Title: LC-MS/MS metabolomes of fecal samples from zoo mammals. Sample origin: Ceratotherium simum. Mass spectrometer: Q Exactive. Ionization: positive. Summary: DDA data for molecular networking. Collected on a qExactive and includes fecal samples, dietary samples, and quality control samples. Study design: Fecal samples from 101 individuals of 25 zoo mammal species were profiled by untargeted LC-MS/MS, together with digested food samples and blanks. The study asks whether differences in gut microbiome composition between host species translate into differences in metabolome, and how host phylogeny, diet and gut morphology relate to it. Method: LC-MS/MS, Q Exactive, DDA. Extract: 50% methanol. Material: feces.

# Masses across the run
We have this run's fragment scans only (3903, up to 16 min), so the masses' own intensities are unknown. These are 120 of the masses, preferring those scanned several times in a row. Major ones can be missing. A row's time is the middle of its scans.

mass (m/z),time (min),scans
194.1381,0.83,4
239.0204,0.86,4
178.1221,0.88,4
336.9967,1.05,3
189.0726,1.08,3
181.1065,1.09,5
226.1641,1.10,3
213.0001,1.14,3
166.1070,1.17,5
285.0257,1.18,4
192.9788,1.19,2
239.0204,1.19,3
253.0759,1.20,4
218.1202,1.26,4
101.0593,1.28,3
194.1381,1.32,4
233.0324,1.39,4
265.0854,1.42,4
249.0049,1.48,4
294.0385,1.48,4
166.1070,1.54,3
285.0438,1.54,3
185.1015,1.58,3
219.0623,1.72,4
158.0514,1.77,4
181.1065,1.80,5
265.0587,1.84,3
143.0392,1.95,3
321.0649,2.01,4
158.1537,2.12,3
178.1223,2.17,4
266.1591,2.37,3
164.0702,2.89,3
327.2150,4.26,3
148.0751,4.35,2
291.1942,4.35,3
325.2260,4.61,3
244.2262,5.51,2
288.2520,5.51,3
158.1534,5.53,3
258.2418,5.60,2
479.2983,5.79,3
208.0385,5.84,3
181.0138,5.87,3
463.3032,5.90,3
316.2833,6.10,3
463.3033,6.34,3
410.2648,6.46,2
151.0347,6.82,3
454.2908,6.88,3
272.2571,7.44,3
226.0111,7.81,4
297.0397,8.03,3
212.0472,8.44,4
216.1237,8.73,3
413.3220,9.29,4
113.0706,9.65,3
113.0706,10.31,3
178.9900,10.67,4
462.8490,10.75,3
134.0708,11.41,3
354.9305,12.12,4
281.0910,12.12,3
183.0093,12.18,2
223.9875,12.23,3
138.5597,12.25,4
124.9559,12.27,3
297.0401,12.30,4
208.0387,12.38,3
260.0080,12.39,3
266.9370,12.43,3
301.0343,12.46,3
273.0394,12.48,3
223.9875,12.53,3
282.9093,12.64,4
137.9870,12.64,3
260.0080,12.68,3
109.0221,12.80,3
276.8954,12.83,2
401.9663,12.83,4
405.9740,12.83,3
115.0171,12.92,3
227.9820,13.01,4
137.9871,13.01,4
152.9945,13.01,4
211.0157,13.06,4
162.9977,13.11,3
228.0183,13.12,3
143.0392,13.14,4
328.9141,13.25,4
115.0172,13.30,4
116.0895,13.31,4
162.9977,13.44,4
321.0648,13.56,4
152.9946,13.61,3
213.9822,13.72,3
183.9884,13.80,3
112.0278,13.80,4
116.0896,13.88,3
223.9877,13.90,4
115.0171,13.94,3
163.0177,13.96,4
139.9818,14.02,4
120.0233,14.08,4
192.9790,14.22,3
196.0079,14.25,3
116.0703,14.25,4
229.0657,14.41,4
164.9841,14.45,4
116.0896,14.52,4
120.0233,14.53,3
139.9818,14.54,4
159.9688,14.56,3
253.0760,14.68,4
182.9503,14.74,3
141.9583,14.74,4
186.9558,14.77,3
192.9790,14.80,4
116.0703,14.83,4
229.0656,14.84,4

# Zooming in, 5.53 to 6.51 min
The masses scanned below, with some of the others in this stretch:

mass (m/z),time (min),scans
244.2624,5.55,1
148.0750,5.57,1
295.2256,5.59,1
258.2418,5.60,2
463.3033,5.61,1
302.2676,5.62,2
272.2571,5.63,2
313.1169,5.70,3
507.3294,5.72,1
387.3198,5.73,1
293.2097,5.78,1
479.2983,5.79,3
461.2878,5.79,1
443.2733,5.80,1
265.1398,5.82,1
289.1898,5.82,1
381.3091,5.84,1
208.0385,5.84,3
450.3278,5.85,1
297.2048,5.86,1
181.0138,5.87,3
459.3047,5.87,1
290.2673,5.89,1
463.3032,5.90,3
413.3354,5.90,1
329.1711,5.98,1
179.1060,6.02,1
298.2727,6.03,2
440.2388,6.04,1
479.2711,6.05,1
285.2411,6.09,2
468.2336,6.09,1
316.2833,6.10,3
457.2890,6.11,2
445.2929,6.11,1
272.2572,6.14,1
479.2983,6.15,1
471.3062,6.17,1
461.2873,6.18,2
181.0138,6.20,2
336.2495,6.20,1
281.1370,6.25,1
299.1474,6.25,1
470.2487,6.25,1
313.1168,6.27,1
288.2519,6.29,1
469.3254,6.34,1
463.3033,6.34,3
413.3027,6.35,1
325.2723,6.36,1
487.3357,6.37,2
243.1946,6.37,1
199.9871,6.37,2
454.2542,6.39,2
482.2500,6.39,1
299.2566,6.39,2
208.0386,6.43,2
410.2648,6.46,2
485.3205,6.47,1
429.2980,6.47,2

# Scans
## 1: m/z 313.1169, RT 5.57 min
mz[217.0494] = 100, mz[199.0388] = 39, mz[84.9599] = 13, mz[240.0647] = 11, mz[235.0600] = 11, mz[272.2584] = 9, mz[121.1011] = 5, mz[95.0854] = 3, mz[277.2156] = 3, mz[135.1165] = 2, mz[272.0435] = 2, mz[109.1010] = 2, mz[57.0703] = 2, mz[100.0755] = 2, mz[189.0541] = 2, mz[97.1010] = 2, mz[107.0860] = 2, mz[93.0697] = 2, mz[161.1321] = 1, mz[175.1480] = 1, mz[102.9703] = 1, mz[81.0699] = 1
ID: Formula candidates: C17H17N2O4+ 0.43. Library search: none.

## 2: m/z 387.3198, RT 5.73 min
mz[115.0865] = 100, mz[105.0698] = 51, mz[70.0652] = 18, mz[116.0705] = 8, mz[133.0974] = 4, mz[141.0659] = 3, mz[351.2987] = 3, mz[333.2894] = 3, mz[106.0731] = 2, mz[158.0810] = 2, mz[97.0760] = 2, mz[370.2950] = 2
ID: Likely 3-hydroxyhexadecanoyl ornithine, CCCCCCCCCCCCCC(O)CC(=O)NC(CCCN)C(=O)O or a close isomer (C21H42N2O4, [M+H]+). Estimated probability 0.76.
Fragment ions:
- 133.0974 C5H13N2O2+
- 116.0705 C5H10NO2+
- 115.0865 C5H11N2O+
- 105.0698 C8H9+
- 70.0652 C4H8N+
Possible structures for C21H42N2O4 [M+H]+ (probability):
- 3-hydroxyhexadecanoyl ornithine, CCCCCCCCCCCCCC(O)CC(=O)NC(CCCN)C(=O)O (0.13)
- other (0.87)

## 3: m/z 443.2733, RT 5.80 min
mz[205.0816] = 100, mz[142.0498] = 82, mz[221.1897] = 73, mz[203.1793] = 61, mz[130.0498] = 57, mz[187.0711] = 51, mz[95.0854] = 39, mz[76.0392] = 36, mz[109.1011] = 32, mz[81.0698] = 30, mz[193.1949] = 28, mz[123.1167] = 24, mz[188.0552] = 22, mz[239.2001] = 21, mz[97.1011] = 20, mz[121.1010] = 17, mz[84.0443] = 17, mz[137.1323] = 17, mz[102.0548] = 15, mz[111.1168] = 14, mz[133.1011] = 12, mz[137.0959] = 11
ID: Ion C22H39N2O7+, likely [M+H]+ of C22H38N2O7; structure open. Estimated probability 0.90. Class: Carboxylic acids and derivatives.
Fragment ions:
- 239.2001 C15H27O2+
- 221.1897 C15H25O+
- 205.0816 C7H13N2O5+
- 203.1793 C15H23+
- 193.1949 C14H25+
- 188.0552 C7H10NO5+
- 187.0711 C7H11N2O4+
- 142.0498 C6H8NO3+
- 137.1323 C10H17+
- 137.0959 C9H13O+
- 133.1011 C10H13+
- 130.0498 C5H8NO3+
- 123.1167 C9H15+
- 121.1010 C9H13+
- 111.1168 C8H15+
- 109.1011 C8H13+
- 102.0548 C4H8NO2+
- 97.1011 C7H13+
- 95.0854 C7H11+
- 84.0443 C4H6NO+
- 81.0698 C6H9+
- 76.0392 C2H6NO2+

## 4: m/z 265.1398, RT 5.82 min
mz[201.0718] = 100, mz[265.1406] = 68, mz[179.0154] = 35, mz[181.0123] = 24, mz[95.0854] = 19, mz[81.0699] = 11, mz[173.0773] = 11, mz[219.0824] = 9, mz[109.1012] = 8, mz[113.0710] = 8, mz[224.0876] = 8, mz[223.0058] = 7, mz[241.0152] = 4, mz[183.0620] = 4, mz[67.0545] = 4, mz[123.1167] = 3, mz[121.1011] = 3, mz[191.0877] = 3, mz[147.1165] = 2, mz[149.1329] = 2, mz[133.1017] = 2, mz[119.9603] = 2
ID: Composition C13H22NaO4+; not identified further. Another ion of the same compound would help confirm this. Much of the strong signal is not assigned to this ion.

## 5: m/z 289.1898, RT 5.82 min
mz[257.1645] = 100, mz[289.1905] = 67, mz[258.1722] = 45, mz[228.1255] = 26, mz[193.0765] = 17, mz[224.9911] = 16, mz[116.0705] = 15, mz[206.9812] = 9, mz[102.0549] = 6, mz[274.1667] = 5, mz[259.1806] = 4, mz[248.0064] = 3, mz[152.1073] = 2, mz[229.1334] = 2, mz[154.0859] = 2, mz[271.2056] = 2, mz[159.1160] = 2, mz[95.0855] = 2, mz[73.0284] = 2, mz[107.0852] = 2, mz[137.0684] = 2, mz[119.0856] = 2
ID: Best ion formula, uncertain: C17H25N2O2+. Estimated probability 0.58.
Fragment ions:
- 289.1905 C17H25N2O2+ (precursor)
- 259.1806 C16H23N2O+ (loss of CH2O)
- 258.1722 C16H22N2O+•
- 257.1645 C16H21N2O+ (loss of CH4O)
- 228.1255 C14H16N2O+•
- 116.0705 C5H10NO2+
- 102.0549 C4H8NO2+

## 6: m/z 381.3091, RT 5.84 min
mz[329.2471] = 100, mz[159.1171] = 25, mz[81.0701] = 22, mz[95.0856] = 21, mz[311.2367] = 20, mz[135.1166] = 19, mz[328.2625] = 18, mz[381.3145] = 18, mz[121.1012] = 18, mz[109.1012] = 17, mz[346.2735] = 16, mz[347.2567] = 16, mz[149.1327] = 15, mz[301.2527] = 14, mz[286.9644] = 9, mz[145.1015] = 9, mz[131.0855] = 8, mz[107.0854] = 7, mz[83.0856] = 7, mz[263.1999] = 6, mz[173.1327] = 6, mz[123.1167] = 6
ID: Best ion formula, uncertain: C22H41N2O3+. The call may need more than this one scan. Estimated probability 0.61.
Fragment ions:
- 381.3145 C22H41N2O3+ (precursor)
- 346.2735 C22H36NO2+ (loss of H2O + NH3)
- 328.2625 C22H34NO+ (loss of 2 H2O + NH3)
- 301.2527 C21H33O+
- 263.1999 C17H27O2+
- 173.1327 C13H17+
- 159.1171 C12H15+
- 149.1327 C11H17+
- 145.1015 C11H13+
- 135.1166 C10H15+
- 131.0855 C10H11+
- 123.1167 C9H15+
- 121.1012 C9H13+
- 109.1012 C8H13+
- 107.0854 C8H11+
- 95.0856 C7H11+
- 83.0856 C6H11+
- 81.0701 C6H9+

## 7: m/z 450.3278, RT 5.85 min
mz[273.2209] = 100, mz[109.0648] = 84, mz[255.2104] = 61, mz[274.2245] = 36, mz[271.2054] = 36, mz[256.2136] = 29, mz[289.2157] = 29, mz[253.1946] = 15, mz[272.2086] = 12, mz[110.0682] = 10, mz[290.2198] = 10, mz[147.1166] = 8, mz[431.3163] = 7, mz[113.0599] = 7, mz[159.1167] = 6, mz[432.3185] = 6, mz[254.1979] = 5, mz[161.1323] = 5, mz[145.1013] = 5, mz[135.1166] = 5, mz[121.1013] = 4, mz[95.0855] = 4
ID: Ion C27H45O5+, likely [M+H]+ of C27H44O5; structure open. What was isolated is the M+1 isotope of that ion. Estimated probability 0.81.

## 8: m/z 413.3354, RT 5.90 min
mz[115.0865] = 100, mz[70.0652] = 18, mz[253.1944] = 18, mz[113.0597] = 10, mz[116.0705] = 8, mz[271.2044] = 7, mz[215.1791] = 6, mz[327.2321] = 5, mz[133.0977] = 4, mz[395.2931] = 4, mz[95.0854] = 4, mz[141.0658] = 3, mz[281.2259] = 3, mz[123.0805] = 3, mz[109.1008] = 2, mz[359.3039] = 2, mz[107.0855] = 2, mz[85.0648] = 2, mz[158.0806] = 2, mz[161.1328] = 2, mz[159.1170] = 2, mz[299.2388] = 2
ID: Ion C23H45N2O4+, likely [M+H]+ of C23H44N2O4; structure open. Estimated probability 0.91. Class: Carboxylic acids and derivatives.
Fragment ions:
- 215.1791 C16H23+
- 133.0977 C5H13N2O2+
- 116.0705 C5H10NO2+
- 115.0865 C5H11N2O+
- 113.0597 C6H9O2+
- 70.0652 C4H8N+

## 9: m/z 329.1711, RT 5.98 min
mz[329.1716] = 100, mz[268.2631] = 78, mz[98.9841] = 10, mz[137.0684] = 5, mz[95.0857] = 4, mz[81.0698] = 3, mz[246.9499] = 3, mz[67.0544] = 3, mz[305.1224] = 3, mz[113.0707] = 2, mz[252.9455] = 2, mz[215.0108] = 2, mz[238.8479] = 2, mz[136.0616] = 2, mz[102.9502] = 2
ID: Composition C18H26NaO4+; not identified further. Another ion of the same compound would help confirm this.

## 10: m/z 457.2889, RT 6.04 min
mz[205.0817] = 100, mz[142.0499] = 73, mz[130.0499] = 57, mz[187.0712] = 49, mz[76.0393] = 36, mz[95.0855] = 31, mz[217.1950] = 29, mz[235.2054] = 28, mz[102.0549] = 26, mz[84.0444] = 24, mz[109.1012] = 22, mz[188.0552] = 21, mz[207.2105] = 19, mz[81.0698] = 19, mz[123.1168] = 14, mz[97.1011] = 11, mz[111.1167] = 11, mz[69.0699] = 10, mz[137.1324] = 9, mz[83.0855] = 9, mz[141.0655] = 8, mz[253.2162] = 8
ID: Best ion formula, uncertain: C23H41N2O7+. Estimated probability 0.56.
Fragment ions:
- 253.2162 C16H29O2+
- 235.2054 C16H27O+
- 217.1950 C16H25+
- 207.2105 C15H27+
- 205.0817 C7H13N2O5+
- 188.0552 C7H10NO5+
- 187.0712 C7H11N2O4+
- 142.0499 C6H8NO3+
- 141.0655 C6H9N2O2+
- 137.1324 C10H17+
- 130.0499 C5H8NO3+
- 123.1168 C9H15+
- 111.1167 C8H15+
- 109.1012 C8H13+
- 102.0549 C4H8NO2+
- 97.1011 C7H13+
- 95.0855 C7H11+
- 84.0444 C4H6NO+
- 83.0855 C6H11+
- 81.0698 C6H9+
- 76.0393 C2H6NO2+
- 69.0699 C5H9+

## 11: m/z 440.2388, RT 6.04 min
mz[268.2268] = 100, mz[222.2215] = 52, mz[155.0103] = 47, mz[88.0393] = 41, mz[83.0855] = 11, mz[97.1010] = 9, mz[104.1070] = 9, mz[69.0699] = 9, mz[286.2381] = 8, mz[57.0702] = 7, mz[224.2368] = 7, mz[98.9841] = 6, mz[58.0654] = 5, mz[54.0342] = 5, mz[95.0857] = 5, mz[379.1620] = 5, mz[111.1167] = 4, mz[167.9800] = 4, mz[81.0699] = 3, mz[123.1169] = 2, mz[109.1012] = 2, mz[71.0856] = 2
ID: Small ions: 104.1070 C5H14NO+, 97.1010 C7H13+, 88.0393 C3H6NO2+, 83.0855 C6H11+, 69.0699 C5H9+, 58.0654 C3H8N+, 57.0702 C4H9+, 54.0342 C3H4N+. Formula candidates: C19H39NO8P+ 0.22; C24H35NNaO5+ 0.09. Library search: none.

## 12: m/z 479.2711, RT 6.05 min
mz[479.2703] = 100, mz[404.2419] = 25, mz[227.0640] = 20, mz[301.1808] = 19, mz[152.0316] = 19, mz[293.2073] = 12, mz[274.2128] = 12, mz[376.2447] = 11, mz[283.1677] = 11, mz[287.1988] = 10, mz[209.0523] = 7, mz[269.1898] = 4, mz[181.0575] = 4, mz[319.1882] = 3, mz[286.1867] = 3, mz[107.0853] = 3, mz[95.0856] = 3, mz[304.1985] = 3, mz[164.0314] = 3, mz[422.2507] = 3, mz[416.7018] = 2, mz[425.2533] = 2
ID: Precursor loses C2H5NO2 to 404.2419. Small ions: 107.0853 C8H11+, 95.0856 C7H11+. No formula scored well. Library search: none.

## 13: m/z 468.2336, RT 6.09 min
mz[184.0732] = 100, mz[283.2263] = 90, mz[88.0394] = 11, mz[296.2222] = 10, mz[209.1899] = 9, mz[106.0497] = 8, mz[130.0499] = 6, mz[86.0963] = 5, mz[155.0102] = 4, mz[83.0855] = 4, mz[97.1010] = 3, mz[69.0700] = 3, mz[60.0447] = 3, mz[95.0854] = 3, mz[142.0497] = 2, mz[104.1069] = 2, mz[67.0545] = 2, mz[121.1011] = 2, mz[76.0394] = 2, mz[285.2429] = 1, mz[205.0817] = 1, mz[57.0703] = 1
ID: A weak lead: LPS 14:1, C20H38NO9P, [M+H]+. Estimated probability 0.57.
Fragment ions:
- 296.2222 C17H30NO3+
- 283.2263 C17H31O3+
- 209.1899 C14H25O+
- 184.0732 C5H15NO4P+
- 155.0102 C3H8O5P+
- 130.0499 C5H8NO3+
- 106.0497 C3H8NO3+
- 88.0394 C3H6NO2+
- 86.0963 C5H12N+
- 83.0855 C6H11+

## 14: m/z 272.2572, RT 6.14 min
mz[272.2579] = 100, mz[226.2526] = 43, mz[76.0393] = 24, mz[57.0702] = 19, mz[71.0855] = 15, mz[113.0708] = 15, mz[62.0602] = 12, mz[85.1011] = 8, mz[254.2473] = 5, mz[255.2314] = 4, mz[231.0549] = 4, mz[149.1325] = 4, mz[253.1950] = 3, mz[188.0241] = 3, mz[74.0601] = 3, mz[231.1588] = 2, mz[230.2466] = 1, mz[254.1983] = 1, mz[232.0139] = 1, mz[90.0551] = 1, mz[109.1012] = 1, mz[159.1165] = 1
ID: Tentatively 2-(tetradecylamino)acetic acid, CCCCCCCCCCCCCCNCC(=O)O or a related isomer (C16H33NO2, [M+H]+). Estimated probability 0.63.
Fragment ions:
- 272.2579 C16H34NO2+ (precursor)
- 255.2314 C16H31O2+ (loss of NH3)
- 254.2473 C16H32NO+ (loss of H2O)
- 226.2526 C15H32N+ (loss of CH2O2)
- 149.1325 C11H17+
- 85.1011 C6H13+
- 76.0393 C2H6NO2+
- 74.0601 C3H8NO+
- 71.0855 C5H11+
- 62.0602 C2H8NO+
- 57.0702 C4H9+
Possible structures for C16H33NO2 [M+H]+ (probability):
- 2-(tetradecylamino)acetic acid, CCCCCCCCCCCCCCNCC(=O)O (0.50)
- other (0.50)

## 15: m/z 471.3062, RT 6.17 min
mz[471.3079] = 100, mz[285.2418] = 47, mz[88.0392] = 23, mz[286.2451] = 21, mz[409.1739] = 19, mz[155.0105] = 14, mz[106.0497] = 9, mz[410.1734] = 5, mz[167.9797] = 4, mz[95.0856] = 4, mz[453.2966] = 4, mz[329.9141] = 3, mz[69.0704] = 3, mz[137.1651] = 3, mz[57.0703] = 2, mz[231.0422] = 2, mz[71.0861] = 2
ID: Best ion formula, uncertain: C27H44NaO5+. A better scan would help confirm this.

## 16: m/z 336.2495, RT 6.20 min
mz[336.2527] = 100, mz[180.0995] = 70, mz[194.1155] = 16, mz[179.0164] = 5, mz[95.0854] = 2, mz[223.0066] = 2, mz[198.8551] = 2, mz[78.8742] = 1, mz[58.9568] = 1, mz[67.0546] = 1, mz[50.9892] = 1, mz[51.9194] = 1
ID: Tentatively N-palmitoylglycine, CCCCCCCCCCCCCCCC(=O)NCC(=O)O or a related isomer (C18H35NO3, [M+Na]+). A better scan would help confirm this. Estimated probability 0.52.
Fragment ions:
- 336.2527 C18H35NNaO3+ (precursor)
- 194.1155 C9H17NNaO2+
- 180.0995 C8H15NNaO2+
Possible structures for C18H35NO3 [M+Na]+ (probability):
- N-palmitoylglycine, CCCCCCCCCCCCCCCC(=O)NCC(=O)O (0.33)
- 9-(nonanoylamino)nonanoic Acid, CCCCCCCCC(=O)NCCCCCCCCC(=O)O (0.05)
- other (0.62)

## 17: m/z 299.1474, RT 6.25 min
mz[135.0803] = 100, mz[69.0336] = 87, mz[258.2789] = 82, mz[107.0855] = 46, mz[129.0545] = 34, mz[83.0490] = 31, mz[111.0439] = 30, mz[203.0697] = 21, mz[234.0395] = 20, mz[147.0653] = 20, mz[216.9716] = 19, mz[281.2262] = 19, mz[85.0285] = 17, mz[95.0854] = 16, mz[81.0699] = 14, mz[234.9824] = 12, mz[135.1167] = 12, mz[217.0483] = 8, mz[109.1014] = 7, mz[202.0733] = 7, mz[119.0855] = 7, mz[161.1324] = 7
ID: Best ion formula, uncertain: C15H23O6+. Estimated probability 0.77.
Fragment ions:
- 203.0697 C12H11O3+
- 161.1324 C12H17+
- 147.0653 C6H11O4+
- 135.1167 C10H15+
- 135.0803 C9H11O+
- 129.0545 C6H9O3+
- 119.0855 C9H11+
- 111.0439 C6H7O2+
- 109.1014 C8H13+
- 107.0855 C8H11+
- 95.0854 C7H11+
- 85.0285 C4H5O2+
- 83.0490 C5H7O+
- 81.0699 C6H9+
- 69.0336 C4H5O+

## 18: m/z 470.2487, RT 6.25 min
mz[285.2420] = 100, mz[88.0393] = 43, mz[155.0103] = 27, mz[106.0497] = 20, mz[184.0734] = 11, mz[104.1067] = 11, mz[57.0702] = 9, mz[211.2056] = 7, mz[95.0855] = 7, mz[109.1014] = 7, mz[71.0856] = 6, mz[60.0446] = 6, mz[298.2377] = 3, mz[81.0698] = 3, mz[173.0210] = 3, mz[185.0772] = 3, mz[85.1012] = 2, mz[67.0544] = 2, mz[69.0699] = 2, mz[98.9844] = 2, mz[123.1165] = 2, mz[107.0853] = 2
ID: A weak lead: LPS 14:0, C20H40NO9P, [M+H]+. Estimated probability 0.58.
Fragment ions:
- 285.2420 C17H33O3+
- 211.2056 C14H27O+
- 184.0734 C5H15NO4P+
- 155.0103 C3H8O5P+
- 109.1014 C8H13+
- 106.0497 C3H8NO3+
- 104.1067 C5H14NO+
- 95.0855 C7H11+
- 88.0393 C3H6NO2+
- 71.0856 C5H11+
- 60.0446 C2H6NO+
- 57.0702 C4H9+

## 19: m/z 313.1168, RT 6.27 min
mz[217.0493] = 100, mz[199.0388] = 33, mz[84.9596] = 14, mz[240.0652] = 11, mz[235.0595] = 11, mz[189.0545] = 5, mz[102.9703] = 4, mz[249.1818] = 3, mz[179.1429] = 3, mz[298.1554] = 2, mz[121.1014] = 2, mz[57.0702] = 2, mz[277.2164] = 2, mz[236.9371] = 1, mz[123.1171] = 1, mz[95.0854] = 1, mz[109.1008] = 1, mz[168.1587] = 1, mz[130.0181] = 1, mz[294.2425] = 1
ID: Formula candidates: C17H17N2O4+ 0.59. If right, neutral C17H16N2O4, [M+H]+. Under C17H17N2O4+: fragment formulas: 240.0652 C14H10NO3+, 217.0493 C12H9O4+, 199.0388 C12H7O3+, 189.0545 C11H9O3+. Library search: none.

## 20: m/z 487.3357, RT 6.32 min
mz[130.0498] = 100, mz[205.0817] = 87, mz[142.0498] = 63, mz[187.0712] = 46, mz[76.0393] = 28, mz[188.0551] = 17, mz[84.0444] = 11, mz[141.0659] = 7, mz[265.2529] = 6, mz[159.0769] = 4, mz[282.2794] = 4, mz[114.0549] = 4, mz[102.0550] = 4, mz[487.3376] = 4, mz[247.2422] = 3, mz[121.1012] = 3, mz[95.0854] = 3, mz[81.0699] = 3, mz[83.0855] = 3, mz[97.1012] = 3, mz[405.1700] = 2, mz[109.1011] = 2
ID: Ion C25H47N2O7+, likely [M+H]+ of C25H46N2O7; structure open. Estimated probability 0.82. Class: Carboxylic acids and derivatives.
Fragment ions:
- 487.3376 C25H47N2O7+ (precursor)
- 282.2794 C18H36NO+
- 265.2529 C18H33O+
- 205.0817 C7H13N2O5+
- 188.0551 C7H10NO5+
- 187.0712 C7H11N2O4+
- 159.0769 C6H11N2O3+
- 142.0498 C6H8NO3+
- 141.0659 C6H9N2O2+
- 130.0498 C5H8NO3+
- 114.0549 C5H8NO2+
- 102.0550 C4H8NO2+
- 84.0444 C4H6NO+
- 76.0393 C2H6NO2+
Possible structures for C25H46N2O7 [M+H]+ (probability):
- CCCCCCC(O)CCCCCCCCCCC(=O)NC(CCC(=O)NCC(=O)O)C(=O)O (in silico) (0.17)
- other (0.83)

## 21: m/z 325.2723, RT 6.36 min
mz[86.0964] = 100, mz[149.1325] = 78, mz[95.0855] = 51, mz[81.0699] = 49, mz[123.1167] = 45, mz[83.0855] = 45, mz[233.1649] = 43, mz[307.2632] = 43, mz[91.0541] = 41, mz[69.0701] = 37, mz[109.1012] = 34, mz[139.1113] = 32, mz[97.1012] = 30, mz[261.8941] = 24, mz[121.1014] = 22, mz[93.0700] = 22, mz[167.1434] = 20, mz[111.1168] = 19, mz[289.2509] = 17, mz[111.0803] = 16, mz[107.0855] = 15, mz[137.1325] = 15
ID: Precursor loses H2O to 307.2632. Small ions: 167.1434 C11H19O+, 149.1325 C11H17+, 139.1113 C9H15O+, 137.1325 C10H17+, 123.1167 C9H15+, 121.1014 C9H13+, 111.1168 C8H15+, 111.0803 C7H11O+, 109.1012 C8H13+, 107.0855 C8H11+, 97.1012 C7H13+, 95.0855 C7H11+, 93.0700 C7H9+, 91.0541 C7H7+, 86.0964 C5H12N+, 83.0855 C6H11+, 81.0699 C6H9+, 69.0701 C5H9+. Commonly read as 91.0541 (benzyl or tropylium), 86.0964 (leucine or isoleucine immonium), though other structures fit. No formula scored well. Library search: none.

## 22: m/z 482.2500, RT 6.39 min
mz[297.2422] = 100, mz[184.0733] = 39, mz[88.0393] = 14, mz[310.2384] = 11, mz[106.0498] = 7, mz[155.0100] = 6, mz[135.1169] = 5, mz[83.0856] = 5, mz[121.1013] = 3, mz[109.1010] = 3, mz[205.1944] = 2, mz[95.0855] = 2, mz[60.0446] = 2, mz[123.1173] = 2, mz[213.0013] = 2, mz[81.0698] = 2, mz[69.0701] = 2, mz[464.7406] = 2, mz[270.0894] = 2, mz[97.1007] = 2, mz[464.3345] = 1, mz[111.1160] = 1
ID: A weak lead: LPS 15:1, C21H40NO9P, [M+H]+. Estimated probability 0.66.
Fragment ions:
- 310.2384 C18H32NO3+
- 297.2422 C18H33O3+
- 184.0733 C5H15NO4P+
- 155.0100 C3H8O5P+
- 135.1169 C10H15+
- 106.0498 C3H8NO3+
- 88.0393 C3H6NO2+
- 83.0856 C6H11+

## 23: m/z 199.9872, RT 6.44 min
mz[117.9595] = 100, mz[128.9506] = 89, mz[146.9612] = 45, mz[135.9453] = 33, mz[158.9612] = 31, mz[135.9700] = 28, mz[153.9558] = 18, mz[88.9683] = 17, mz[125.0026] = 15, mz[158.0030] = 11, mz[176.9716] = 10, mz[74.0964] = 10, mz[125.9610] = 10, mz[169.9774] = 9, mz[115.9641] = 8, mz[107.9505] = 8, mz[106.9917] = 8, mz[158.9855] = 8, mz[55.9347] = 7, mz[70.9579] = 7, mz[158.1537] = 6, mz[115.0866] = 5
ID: Reads as inorganic or metal-containing ion. Estimated probability 0.80.

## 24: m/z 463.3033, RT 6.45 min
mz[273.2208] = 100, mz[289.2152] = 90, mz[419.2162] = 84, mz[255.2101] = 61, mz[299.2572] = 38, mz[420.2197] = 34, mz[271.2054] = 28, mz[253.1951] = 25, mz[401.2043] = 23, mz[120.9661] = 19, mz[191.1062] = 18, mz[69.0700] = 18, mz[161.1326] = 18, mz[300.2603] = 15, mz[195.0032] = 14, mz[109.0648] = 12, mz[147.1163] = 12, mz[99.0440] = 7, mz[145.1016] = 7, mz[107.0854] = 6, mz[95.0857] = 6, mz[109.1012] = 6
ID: Best ion formula, uncertain: C27H43O6+. Estimated probability 0.70.
Fragment ions:
- 299.2572 C18H35O3+
- 289.2152 C19H29O2+
- 273.2208 C19H29O+
- 271.2054 C19H27O+
- 255.2101 C19H27+
- 253.1951 C19H25+
- 191.1062 C12H15O2+
- 161.1326 C12H17+
- 147.1163 C11H15+
- 145.1016 C11H13+
- 109.1012 C8H13+
- 109.0648 C7H9O+
- 107.0854 C8H11+
- 99.0440 C5H7O2+
- 95.0857 C7H11+
- 69.0700 C5H9+

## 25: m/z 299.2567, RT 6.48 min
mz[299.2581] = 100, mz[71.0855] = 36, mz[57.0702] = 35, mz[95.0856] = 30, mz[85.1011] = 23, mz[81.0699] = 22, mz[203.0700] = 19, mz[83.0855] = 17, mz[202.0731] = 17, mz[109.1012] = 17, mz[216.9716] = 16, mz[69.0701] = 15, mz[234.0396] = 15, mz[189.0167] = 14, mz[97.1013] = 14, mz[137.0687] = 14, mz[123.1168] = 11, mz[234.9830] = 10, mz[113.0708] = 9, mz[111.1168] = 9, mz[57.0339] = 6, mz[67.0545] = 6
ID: Likely the lipid MG 15:0 (C18H36O4, [M+H-H2O]+). Estimated probability 0.76.
Fragment ions:
- 299.2581 C18H35O3+ (precursor)
- 123.1168 C9H15+
- 111.1168 C8H15+
- 109.1012 C8H13+
- 97.1013 C7H13+
- 95.0856 C7H11+
- 85.1011 C6H13+
- 83.0855 C6H11+
- 81.0699 C6H9+
- 71.0855 C5H11+
- 69.0701 C5H9+
- 67.0545 C5H7+
- 57.0702 C4H9+
- 57.0339 C3H5O+

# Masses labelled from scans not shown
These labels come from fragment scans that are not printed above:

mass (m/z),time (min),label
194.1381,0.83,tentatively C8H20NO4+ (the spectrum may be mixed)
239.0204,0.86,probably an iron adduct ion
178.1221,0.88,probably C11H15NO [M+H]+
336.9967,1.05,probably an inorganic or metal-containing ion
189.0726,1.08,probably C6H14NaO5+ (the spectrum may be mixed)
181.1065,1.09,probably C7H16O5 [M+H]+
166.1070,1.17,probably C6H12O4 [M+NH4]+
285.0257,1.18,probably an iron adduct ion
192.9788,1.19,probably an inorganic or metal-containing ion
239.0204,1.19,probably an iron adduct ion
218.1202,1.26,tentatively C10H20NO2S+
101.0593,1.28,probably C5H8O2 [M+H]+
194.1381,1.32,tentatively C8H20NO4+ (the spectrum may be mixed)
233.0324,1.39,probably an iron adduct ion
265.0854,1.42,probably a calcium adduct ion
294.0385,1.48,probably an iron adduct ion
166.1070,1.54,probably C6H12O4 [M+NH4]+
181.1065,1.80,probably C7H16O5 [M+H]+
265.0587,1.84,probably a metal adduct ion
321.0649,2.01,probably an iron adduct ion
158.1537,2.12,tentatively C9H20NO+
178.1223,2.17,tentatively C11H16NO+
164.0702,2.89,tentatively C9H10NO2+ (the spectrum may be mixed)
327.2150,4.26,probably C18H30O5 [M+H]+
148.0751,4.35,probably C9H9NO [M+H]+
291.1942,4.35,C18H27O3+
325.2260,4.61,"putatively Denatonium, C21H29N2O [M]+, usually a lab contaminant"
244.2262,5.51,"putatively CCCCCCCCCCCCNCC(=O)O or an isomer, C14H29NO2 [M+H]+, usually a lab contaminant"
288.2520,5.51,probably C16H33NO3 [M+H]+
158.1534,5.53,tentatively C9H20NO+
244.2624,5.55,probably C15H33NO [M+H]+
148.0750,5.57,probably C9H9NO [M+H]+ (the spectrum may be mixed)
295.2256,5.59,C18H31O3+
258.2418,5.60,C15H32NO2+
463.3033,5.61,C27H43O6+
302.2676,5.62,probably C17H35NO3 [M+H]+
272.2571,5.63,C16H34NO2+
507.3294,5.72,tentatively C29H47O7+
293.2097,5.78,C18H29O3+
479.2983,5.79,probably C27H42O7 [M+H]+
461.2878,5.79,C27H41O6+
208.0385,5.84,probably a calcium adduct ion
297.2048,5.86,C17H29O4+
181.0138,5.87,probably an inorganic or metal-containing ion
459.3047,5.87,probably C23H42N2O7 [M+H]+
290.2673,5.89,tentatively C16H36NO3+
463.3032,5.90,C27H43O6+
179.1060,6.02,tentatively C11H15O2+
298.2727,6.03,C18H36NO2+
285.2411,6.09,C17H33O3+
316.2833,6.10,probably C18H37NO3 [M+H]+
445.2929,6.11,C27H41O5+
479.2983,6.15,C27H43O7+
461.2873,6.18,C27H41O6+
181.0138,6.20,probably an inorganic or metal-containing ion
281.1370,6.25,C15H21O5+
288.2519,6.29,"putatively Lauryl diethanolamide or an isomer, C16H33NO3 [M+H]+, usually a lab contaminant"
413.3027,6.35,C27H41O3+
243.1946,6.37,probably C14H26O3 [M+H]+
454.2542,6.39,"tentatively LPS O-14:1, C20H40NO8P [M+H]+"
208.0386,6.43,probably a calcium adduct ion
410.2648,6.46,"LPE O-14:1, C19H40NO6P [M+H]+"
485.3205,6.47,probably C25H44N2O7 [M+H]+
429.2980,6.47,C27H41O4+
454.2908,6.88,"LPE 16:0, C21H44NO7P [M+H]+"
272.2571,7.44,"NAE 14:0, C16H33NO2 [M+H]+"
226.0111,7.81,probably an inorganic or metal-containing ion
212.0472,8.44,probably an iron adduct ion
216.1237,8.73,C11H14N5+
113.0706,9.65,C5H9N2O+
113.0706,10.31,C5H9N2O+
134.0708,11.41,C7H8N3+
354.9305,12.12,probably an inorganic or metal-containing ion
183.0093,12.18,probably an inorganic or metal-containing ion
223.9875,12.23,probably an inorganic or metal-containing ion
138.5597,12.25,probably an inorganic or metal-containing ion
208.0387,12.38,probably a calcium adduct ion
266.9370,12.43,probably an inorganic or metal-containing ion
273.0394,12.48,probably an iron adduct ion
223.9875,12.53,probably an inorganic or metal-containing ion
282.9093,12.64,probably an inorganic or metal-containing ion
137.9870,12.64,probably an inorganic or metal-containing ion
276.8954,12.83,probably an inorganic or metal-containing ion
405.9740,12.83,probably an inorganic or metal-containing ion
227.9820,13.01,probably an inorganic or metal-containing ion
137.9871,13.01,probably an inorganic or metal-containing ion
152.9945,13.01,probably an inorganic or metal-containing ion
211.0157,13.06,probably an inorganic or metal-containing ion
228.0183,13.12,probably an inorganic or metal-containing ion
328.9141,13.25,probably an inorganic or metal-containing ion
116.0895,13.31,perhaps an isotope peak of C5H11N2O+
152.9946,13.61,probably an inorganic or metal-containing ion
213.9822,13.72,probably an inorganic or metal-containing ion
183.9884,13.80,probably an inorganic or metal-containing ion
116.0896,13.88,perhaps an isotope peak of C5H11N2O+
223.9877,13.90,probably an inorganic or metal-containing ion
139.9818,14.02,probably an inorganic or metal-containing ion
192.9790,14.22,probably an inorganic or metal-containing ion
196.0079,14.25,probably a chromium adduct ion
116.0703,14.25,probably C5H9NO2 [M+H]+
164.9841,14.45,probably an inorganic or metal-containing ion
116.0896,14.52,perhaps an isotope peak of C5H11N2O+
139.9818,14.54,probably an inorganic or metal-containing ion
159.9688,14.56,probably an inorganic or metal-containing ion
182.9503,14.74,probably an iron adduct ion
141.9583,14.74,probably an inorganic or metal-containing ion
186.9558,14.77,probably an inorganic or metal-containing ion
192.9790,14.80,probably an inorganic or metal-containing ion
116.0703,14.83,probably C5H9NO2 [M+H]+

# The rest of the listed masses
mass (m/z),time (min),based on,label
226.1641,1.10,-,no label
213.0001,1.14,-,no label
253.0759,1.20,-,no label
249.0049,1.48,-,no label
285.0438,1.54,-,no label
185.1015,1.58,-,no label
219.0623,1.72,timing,probably [M+K]+ of the molecule that gives 181.1065 (C7H16O5)
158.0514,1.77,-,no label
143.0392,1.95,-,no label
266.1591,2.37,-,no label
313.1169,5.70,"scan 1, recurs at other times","no label (perhaps background, or a peak's tail)"
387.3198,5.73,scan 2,"likely 3-hydroxyhexadecanoyl ornithine or an isomer, C21H42N2O4 [M+H]+"
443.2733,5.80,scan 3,probably C22H38N2O7 [M+H]+
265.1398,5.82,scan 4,probably C13H22NaO4+ (the spectrum may be mixed)
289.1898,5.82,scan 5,tentatively C17H25N2O2+
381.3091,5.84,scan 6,tentatively C22H41N2O3+
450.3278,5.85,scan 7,perhaps an isotope peak of C27H45O5+
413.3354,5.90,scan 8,probably C23H44N2O4 [M+H]+
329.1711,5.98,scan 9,probably C18H26NaO4+
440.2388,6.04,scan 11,no label
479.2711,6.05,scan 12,no label
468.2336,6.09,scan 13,"tentatively LPS 14:1, C20H38NO9P [M+H]+"
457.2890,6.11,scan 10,tentatively C23H41N2O7+
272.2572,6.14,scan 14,"tentatively 2-(tetradecylamino)acetic acid or an isomer, C16H33NO2 [M+H]+"
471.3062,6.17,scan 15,tentatively C27H44NaO5+
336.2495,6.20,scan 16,"tentatively N-palmitoylglycine or an isomer, C18H35NO3 [M+Na]+"
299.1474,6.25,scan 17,tentatively C15H23O6+
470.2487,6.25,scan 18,"tentatively LPS 14:0, C20H40NO9P [M+H]+"
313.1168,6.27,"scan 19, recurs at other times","no label (perhaps background, or a peak's tail)"
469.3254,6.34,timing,probably [M+H-H2O]+ of the molecule that gives 487.3357 (C25H46N2O7)
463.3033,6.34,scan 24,tentatively C27H43O6+
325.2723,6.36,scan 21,no label
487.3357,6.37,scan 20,probably C25H46N2O7 [M+H]+
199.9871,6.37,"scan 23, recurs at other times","probably an inorganic or metal-containing ion (perhaps background, or a peak's tail)"
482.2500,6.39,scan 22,"tentatively LPS 15:1, C21H40NO9P [M+H]+"
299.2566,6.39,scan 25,"likely MG 15:0, C18H36O4 [M+H-H2O]+"
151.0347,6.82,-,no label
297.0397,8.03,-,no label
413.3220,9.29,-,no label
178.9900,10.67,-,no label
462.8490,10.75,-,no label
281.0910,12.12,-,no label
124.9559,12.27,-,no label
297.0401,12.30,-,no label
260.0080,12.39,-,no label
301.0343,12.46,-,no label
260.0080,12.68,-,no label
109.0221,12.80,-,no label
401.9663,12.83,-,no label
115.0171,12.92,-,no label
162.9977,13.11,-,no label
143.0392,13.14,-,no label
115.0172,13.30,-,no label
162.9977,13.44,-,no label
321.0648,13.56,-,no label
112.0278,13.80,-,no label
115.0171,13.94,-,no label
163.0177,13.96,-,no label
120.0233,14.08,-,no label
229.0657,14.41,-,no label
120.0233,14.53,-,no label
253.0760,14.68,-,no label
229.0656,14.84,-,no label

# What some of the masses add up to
- At 1.80 min, 2 masses probably come from one molecule, C7H16O5: 181.1065 [M+H]+ and 219.0623 [M+K]+.
- At 6.37 min, 2 masses probably come from one molecule, C25H46N2O7: 487.3357 [M+H]+ and 469.3254 [M+H-H2O]+.